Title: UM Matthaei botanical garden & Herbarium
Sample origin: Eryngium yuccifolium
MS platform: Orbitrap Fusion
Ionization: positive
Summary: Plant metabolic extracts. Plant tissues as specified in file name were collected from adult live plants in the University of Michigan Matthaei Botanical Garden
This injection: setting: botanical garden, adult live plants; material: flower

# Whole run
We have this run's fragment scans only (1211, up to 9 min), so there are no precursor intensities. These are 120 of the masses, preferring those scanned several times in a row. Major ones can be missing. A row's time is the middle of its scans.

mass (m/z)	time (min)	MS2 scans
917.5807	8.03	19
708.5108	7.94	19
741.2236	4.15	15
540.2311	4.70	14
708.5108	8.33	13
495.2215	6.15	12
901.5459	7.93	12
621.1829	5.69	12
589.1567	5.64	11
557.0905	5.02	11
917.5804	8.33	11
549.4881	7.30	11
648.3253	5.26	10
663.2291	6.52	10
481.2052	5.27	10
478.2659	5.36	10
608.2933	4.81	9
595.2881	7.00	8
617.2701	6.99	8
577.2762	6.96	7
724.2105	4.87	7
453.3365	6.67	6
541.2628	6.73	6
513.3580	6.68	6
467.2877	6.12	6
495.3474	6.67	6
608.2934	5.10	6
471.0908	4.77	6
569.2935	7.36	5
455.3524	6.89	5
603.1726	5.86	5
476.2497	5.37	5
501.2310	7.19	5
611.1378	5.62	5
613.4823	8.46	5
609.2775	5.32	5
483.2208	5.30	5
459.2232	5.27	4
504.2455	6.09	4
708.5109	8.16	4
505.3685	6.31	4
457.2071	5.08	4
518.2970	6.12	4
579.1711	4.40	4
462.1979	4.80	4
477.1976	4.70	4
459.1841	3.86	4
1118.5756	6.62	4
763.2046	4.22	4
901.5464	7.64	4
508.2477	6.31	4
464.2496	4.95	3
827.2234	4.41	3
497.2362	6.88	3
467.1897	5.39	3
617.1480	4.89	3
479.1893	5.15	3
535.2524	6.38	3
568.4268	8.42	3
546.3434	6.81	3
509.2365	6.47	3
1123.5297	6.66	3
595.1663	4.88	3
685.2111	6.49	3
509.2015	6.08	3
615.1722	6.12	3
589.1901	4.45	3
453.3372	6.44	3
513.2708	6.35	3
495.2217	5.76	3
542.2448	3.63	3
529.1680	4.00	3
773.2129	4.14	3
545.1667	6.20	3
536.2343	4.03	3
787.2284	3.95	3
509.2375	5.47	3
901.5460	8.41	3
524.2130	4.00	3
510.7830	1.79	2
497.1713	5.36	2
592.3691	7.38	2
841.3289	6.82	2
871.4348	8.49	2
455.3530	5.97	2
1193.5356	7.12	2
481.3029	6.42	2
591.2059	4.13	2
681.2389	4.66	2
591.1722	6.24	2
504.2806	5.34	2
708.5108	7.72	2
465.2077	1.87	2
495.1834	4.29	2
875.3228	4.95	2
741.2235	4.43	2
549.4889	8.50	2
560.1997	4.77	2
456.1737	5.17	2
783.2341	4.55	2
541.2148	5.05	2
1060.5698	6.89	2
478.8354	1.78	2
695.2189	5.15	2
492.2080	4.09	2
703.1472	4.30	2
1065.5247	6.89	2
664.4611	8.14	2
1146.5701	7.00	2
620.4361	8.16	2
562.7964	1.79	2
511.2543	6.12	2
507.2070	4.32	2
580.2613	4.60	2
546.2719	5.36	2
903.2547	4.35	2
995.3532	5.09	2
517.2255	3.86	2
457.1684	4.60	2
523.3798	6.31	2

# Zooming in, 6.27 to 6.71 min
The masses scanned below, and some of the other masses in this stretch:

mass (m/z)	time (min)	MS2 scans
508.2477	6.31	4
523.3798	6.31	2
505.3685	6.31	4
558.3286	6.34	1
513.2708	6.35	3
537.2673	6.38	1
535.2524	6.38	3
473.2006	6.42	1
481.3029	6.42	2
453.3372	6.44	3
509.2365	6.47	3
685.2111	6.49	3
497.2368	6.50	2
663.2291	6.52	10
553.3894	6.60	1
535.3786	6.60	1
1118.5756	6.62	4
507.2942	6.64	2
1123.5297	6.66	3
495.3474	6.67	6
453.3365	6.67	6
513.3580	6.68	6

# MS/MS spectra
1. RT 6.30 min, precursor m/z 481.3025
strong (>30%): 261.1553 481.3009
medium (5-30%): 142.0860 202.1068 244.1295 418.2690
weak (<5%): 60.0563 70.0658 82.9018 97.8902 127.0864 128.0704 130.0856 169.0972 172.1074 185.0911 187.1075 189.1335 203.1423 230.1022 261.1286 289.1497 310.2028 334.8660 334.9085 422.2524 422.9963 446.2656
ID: By mass alone: 172.1074 C7H14N3O2+, 70.0658 C4H8N+. Candidate ion formulas, none certain: C24H41N4O6+, score 0.13. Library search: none.

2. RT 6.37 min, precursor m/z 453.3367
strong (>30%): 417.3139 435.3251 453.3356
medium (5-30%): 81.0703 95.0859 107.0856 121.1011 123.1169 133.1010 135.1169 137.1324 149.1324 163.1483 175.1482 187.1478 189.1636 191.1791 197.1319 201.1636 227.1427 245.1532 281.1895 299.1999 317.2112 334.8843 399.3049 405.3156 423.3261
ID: Ion formula C30H45O3+; adduct and structure open. (p = 0.99).
Peak assignments: 453.3356 C30H45O3+ precursor; 435.3251 C30H43O2+ loss of H2O; 423.3261 C29H43O2+ loss of CH2O; 417.3139 C30H41O+ loss of 2 H2O; 405.3156 C29H41O+ loss of CH4O2; 399.3049 C30H39+ loss of 3 H2O; 317.2112 C20H29O3+; 299.1999 C20H27O2+; 281.1895 C20H25O+; 245.1532 C16H21O2+; 227.1427 C16H19O+; 201.1636 C15H21+; 197.1319 C15H17+; 191.1791 C14H23+; 189.1636 C14H21+; 187.1478 C14H19+; 175.1482 C13H19+; 163.1483 C12H19+; 149.1324 C11H17+; 137.1324 C10H17+; 135.1169 C10H15+; 133.1010 C10H13+; 123.1169 C9H15+; 121.1011 C9H13+; 107.0856 C8H11+; 95.0859 C7H11+; 81.0703 C6H9+

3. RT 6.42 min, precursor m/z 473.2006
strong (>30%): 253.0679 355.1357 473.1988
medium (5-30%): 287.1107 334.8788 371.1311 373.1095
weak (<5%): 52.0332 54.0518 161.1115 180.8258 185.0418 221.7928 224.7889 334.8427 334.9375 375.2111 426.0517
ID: Candidate ion formulas, none certain: C20H34NaO11+, score 0.10. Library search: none.

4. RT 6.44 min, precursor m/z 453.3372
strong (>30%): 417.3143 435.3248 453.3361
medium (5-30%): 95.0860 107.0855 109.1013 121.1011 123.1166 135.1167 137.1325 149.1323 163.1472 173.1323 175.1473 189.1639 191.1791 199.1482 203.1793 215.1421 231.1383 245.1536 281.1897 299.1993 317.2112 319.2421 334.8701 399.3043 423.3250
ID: Ion formula C30H45O3+; adduct and structure open. (p = 1.00).
Peak assignments: 453.3361 C30H45O3+ precursor; 435.3248 C30H43O2+ loss of H2O; 423.3250 C29H43O2+ loss of CH2O; 417.3143 C30H41O+ loss of 2 H2O; 399.3043 C30H39+ loss of 3 H2O; 319.2421 C24H31+; 317.2112 C20H29O3+; 299.1993 C20H27O2+; 281.1897 C20H25O+; 245.1536 C16H21O2+; 231.1383 C15H19O2+; 203.1793 C15H23+; 199.1482 C15H19+; 191.1791 C14H23+; 189.1639 C14H21+; 175.1473 C13H19+; 173.1323 C13H17+; 149.1323 C11H17+; 137.1325 C10H17+; 135.1167 C10H15+; 123.1166 C9H15+; 121.1011 C9H13+; 109.1013 C8H13+; 107.0855 C8H11+; 95.0860 C7H11+

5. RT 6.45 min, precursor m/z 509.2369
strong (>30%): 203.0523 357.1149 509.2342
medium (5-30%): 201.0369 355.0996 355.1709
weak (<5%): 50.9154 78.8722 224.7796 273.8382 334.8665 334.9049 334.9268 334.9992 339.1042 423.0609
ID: Likely formula C24H38O10 ([M+Na]+, ion C24H38NaO10+). This scan alone may not settle the call. (p = 0.88).
Peak assignments: 509.2342 C24H38NaO10+ precursor; 357.1149 C14H22NaO9+; 355.0996 C14H20NaO9+; 203.0523 C6H12NaO6+; 201.0369 C6H10NaO6+

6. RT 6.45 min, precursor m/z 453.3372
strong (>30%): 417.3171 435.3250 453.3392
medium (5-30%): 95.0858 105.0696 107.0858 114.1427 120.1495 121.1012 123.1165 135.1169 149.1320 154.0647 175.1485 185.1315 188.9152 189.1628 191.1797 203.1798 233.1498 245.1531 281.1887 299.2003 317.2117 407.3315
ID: Ion formula C30H45O3+; adduct and structure open. (p = 0.98).
Peak assignments: 453.3392 C30H45O3+ precursor; 435.3250 C30H43O2+ loss of H2O; 417.3171 C30H41O+ loss of 2 H2O; 407.3315 C29H43O+ loss of CH2O2; 317.2117 C20H29O3+; 299.2003 C20H27O2+; 245.1531 C16H21O2+; 203.1798 C15H23+; 191.1797 C14H23+; 175.1485 C13H19+; 149.1320 C11H17+; 135.1169 C10H15+; 123.1165 C9H15+; 121.1012 C9H13+; 107.0858 C8H11+; 105.0696 C8H9+; 95.0858 C7H11+

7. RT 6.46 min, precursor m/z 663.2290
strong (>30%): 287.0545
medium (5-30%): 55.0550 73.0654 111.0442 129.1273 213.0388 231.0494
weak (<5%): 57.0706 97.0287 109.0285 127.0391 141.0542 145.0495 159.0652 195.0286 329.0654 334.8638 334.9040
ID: Ion formula C32H39O15+; adduct and structure open. (p = 0.97).
Peak assignments: 287.0545 C15H11O6+; 231.0494 C9H11O7+; 213.0388 C9H9O6+; 159.0652 C7H11O4+; 129.1273 C8H17O+; 127.0391 C6H7O3+; 111.0442 C6H7O2+; 73.0654 C4H9O+; 55.0550 C4H7+

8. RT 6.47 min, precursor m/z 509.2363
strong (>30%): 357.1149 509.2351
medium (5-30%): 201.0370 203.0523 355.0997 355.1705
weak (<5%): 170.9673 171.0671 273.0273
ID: Likely formula C24H38O10 ([M+Na]+, ion C24H38NaO10+). This scan alone may not settle the call. (p = 0.90).
Peak assignments: 509.2351 C24H38NaO10+ precursor; 357.1149 C14H22NaO9+; 355.0997 C14H20NaO9+; 203.0523 C6H12NaO6+; 201.0370 C6H10NaO6+

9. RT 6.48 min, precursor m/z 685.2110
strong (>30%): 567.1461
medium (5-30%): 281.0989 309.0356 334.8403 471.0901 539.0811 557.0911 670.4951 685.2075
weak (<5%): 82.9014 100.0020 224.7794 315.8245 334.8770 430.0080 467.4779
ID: Likely formula C32H38O15 ([M+Na]+, ion C32H38NaO15+). (p = 0.90).
Peak assignments: 685.2075 C32H38NaO15+ precursor; 567.1461 C27H28NaO12+; 557.0911 C24H22NaO14+; 539.0811 C24H20NaO13+; 471.0901 C21H20NaO11+; 281.0989 C12H18NaO6+

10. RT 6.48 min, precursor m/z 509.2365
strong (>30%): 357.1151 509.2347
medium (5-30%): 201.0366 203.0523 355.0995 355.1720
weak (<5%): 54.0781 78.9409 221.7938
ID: Likely formula C24H38O10 ([M+Na]+, ion C24H38NaO10+). This scan alone may not settle the call. (p = 0.89).
Peak assignments: 509.2347 C24H38NaO10+ precursor; 357.1151 C14H22NaO9+; 355.1720 C16H28NaO7+; 355.0995 C14H20NaO9+; 203.0523 C6H12NaO6+; 201.0366 C6H10NaO6+

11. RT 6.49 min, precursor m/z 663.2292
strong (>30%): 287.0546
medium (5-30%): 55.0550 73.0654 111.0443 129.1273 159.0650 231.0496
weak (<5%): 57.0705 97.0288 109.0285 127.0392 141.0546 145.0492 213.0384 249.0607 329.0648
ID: Comes out with scan 9, and together they fit one molecule, C32H38O15, as [M+Na]+ there and [M+H]+ here. So this ion is probably C32H39O15+.
Peak assignments: 287.0546 C15H11O6+; 231.0496 C9H11O7+; 159.0650 C7H11O4+; 129.1273 C8H17O+; 111.0443 C6H7O2+; 73.0654 C4H9O+; 55.0550 C4H7+

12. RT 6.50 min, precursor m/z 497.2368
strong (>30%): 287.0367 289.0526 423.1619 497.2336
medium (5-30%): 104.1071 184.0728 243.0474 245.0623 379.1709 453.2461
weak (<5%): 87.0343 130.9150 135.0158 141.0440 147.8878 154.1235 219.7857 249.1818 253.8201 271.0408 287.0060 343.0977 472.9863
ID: Neutral losses: CO2 to 453.2461. By mass alone: 104.1071 C5H14NO+. No formula scored well. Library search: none.

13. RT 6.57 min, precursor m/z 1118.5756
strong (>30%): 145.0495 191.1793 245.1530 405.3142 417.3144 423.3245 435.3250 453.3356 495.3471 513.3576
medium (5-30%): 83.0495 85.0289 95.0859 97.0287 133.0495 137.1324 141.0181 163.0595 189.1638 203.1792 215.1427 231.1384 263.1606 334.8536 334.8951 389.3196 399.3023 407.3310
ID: Tentatively Aesculioside IIf, CC=C(C)C(=O)OC1C(OC(C)=O)C2(CO)C(CC1(C)C)C1=CCC3C4(C)CCC(OC5OC(C(=O)O)C(O)C(OC6OC(CO)C(O)C6O)C5OC5OC(CO)C(O)C(O)C5O)C(C)(C)C4CCC3(C)C1(C)C(O)C2O or a related isomer (C54H84O23, [M+NH4]+). (p = 0.52).
Peak assignments: 513.3576 C32H49O5+; 495.3471 C32H47O4+; 453.3356 C30H45O3+; 435.3250 C30H43O2+; 423.3245 C29H43O2+; 417.3144 C30H41O+; 407.3310 C29H43O+; 405.3142 C29H41O+; 389.3196 C29H41+; 245.1530 C16H21O2+; 231.1384 C15H19O2+; 215.1427 C15H19O+; 203.1792 C15H23+; 191.1793 C14H23+; 189.1638 C14H21+; 163.0595 C6H11O5+; 145.0495 C6H9O4+; 141.0181 C6H5O4+; 137.1324 C10H17+; 133.0495 C5H9O4+; 97.0287 C5H5O2+; 95.0859 C7H11+; 85.0289 C4H5O2+; 83.0495 C5H7O+

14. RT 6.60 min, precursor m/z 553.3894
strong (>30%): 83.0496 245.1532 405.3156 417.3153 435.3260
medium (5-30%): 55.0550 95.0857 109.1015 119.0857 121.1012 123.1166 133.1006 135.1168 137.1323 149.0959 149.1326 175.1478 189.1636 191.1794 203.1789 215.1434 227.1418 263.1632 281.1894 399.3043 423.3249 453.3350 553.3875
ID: Ion formula C35H53O5+; adduct and structure open. (p = 1.00).
Peak assignments: 553.3875 C35H53O5+ precursor; 453.3350 C30H45O3+; 435.3260 C30H43O2+; 423.3249 C29H43O2+; 417.3153 C30H41O+; 405.3156 C29H41O+; 281.1894 C20H25O+; 263.1632 C16H23O3+; 245.1532 C16H21O2+; 215.1434 C15H19O+; 203.1789 C15H23+; 191.1794 C14H23+; 189.1636 C14H21+; 175.1478 C13H19+; 149.1326 C11H17+; 149.0959 C10H13O+; 137.1323 C10H17+; 135.1168 C10H15+; 133.1006 C10H13+; 123.1166 C9H15+; 121.1012 C9H13+; 119.0857 C9H11+; 109.1015 C8H13+; 95.0857 C7H11+; 83.0496 C5H7O+; 55.0550 C4H7+

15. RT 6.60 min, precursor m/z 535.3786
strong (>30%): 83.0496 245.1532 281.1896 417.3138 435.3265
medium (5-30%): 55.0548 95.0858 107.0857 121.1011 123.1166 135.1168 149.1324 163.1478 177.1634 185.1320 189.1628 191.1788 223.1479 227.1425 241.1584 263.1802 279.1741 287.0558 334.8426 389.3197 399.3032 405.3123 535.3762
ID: Best ion formula, uncertain: C35H51O4+. (p = 0.89). Likely class: Prenol lipids.
Peak assignments: 535.3762 C35H51O4+ precursor; 435.3265 C30H43O2+; 417.3138 C30H41O+; 399.3032 C30H39+; 389.3197 C29H41+; 281.1896 C20H25O+; 279.1741 C20H23O+; 263.1802 C20H23+; 245.1532 C16H21O2+; 241.1584 C17H21O+; 227.1425 C16H19O+; 223.1479 C17H19+; 191.1788 C14H23+; 185.1320 C14H17+; 177.1634 C13H21+; 163.1478 C12H19+; 149.1324 C11H17+; 135.1168 C10H15+; 123.1166 C9H15+; 121.1011 C9H13+; 107.0857 C8H11+; 95.0858 C7H11+; 83.0496 C5H7O+; 55.0548 C4H7+

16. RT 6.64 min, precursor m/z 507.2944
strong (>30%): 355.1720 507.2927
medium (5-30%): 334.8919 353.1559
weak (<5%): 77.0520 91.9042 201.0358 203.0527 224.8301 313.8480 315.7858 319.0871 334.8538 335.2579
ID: Best ion formula, uncertain: C28H43O8+. This scan alone may not settle the call.

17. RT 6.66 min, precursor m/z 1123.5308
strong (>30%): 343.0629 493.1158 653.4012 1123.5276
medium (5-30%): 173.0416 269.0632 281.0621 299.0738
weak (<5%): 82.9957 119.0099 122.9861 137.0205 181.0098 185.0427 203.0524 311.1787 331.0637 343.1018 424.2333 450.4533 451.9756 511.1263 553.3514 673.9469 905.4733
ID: Appears at about the same time as scan 13, and the two masses fit one molecule, C54H84O23, as [M+NH4]+ there and [M+Na]+ here. That would make the ion C54H84NaO23+.
Chance of each structure for C54H84O23 [M+Na]+: Sodium aescinate, CC(=O)OC(C)C(C)C(=O)OCC12C3CC4(C)C(=CCC5C6(C)CCC(OC7OC(C(=O)O)C(OC8OC(CO)C(O)C(O)C8O)C(O)C7OC7OCC(O)C(O)C7O)C(C)(CO)C6CCC54C)C1CC(C)(C)C(O3)C2O 0.21; Escin IIa, CC=C(C)C(=O)OC1C(OC(C)=O)C2(CO)C(O)CC3(C)C(=CCC4C5(C)CCC(OC6OC(C(=O)O)C(OC7OC(CO)C(O)C(O)C7O)C(O)C6OC6OCC(O)C(O)C6O)C(C)(CO)C5CCC43C)C2CC1(C)C 0.08; Aesculioside IIIa, CC=C(C)C(=O)OC1C(O)C2(COC(C)=O)C(O)CC3(C)C(=CCC4C5(C)CCC(OC6OC(C(=O)O)C(O)C(OC7OC(CO)C(O)C7O)C6OC6OC(CO)C(O)C(O)C6O)C(C)(CO)C5CCC43C)C2CC1(C)C 0.06; other 0.65
Peak assignments: 1123.5276 C54H84NaO23+ precursor; 653.4012 C37H58NaO8+; 343.0629 C12H16NaO10+; 299.0738 C11H16NaO8+; 281.0621 C11H14NaO7+; 269.0632 C10H14NaO7+; 173.0416 C5H10NaO5+

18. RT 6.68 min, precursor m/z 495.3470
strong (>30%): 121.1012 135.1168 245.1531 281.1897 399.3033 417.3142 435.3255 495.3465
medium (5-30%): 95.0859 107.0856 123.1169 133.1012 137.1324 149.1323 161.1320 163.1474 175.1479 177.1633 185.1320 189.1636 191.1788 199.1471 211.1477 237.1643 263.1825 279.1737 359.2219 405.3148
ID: Ion formula C32H47O4+; adduct and structure open. (p = 1.00).
Peak assignments: 495.3465 C32H47O4+ precursor; 435.3255 C30H43O2+ loss of C2H4O2; 417.3142 C30H41O+ loss of C2H6O3; 405.3148 C29H41O+ loss of C3H6O3; 399.3033 C30H39+; 359.2219 C22H31O4+; 281.1897 C20H25O+; 279.1737 C20H23O+; 245.1531 C16H21O2+; 237.1643 C18H21+; 211.1477 C16H19+; 191.1788 C14H23+; 189.1636 C14H21+; 185.1320 C14H17+; 177.1633 C13H21+; 175.1479 C13H19+; 163.1474 C12H19+; 161.1320 C12H17+; 149.1323 C11H17+; 137.1324 C10H17+; 135.1168 C10H15+; 133.1012 C10H13+; 123.1169 C9H15+; 121.1012 C9H13+; 107.0856 C8H11+; 95.0859 C7H11+

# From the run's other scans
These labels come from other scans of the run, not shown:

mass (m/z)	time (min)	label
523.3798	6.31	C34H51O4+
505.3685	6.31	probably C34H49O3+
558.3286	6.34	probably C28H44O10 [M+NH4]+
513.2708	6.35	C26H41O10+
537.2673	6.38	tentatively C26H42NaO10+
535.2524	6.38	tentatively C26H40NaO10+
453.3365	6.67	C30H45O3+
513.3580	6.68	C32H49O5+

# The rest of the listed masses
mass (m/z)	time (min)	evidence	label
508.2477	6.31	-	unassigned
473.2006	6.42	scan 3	unassigned
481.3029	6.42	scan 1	unassigned
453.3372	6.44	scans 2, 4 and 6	C30H45O3+
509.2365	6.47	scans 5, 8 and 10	probably C24H38O10 [M+Na]+
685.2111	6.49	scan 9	probably C32H38O15 [M+Na]+
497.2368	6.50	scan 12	unassigned
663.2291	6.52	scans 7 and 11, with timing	probably [M+H]+ of the molecule that gives 685.2111 (C32H38O15)
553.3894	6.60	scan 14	C35H53O5+
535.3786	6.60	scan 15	tentatively C35H51O4+
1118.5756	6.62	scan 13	tentatively Aesculioside IIf or an isomer, C54H84O23 [M+NH4]+
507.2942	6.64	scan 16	tentatively C28H43O8+
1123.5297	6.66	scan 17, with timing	probably [M+Na]+ of the molecule that gives 1118.5756 (tentatively Aesculioside IIf or an isomer)
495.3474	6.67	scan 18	C32H47O4+

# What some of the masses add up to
- At 6.49 min, 2 masses probably come from one molecule, C32H38O15: 685.2111 [M+Na]+ and 663.2291 [M+H]+.
- At 6.62 min, 2 masses probably come from one molecule, tentatively Aesculioside IIf or an isomer (C54H84O23): 1118.5756 [M+NH4]+ and 1123.5297 [M+Na]+.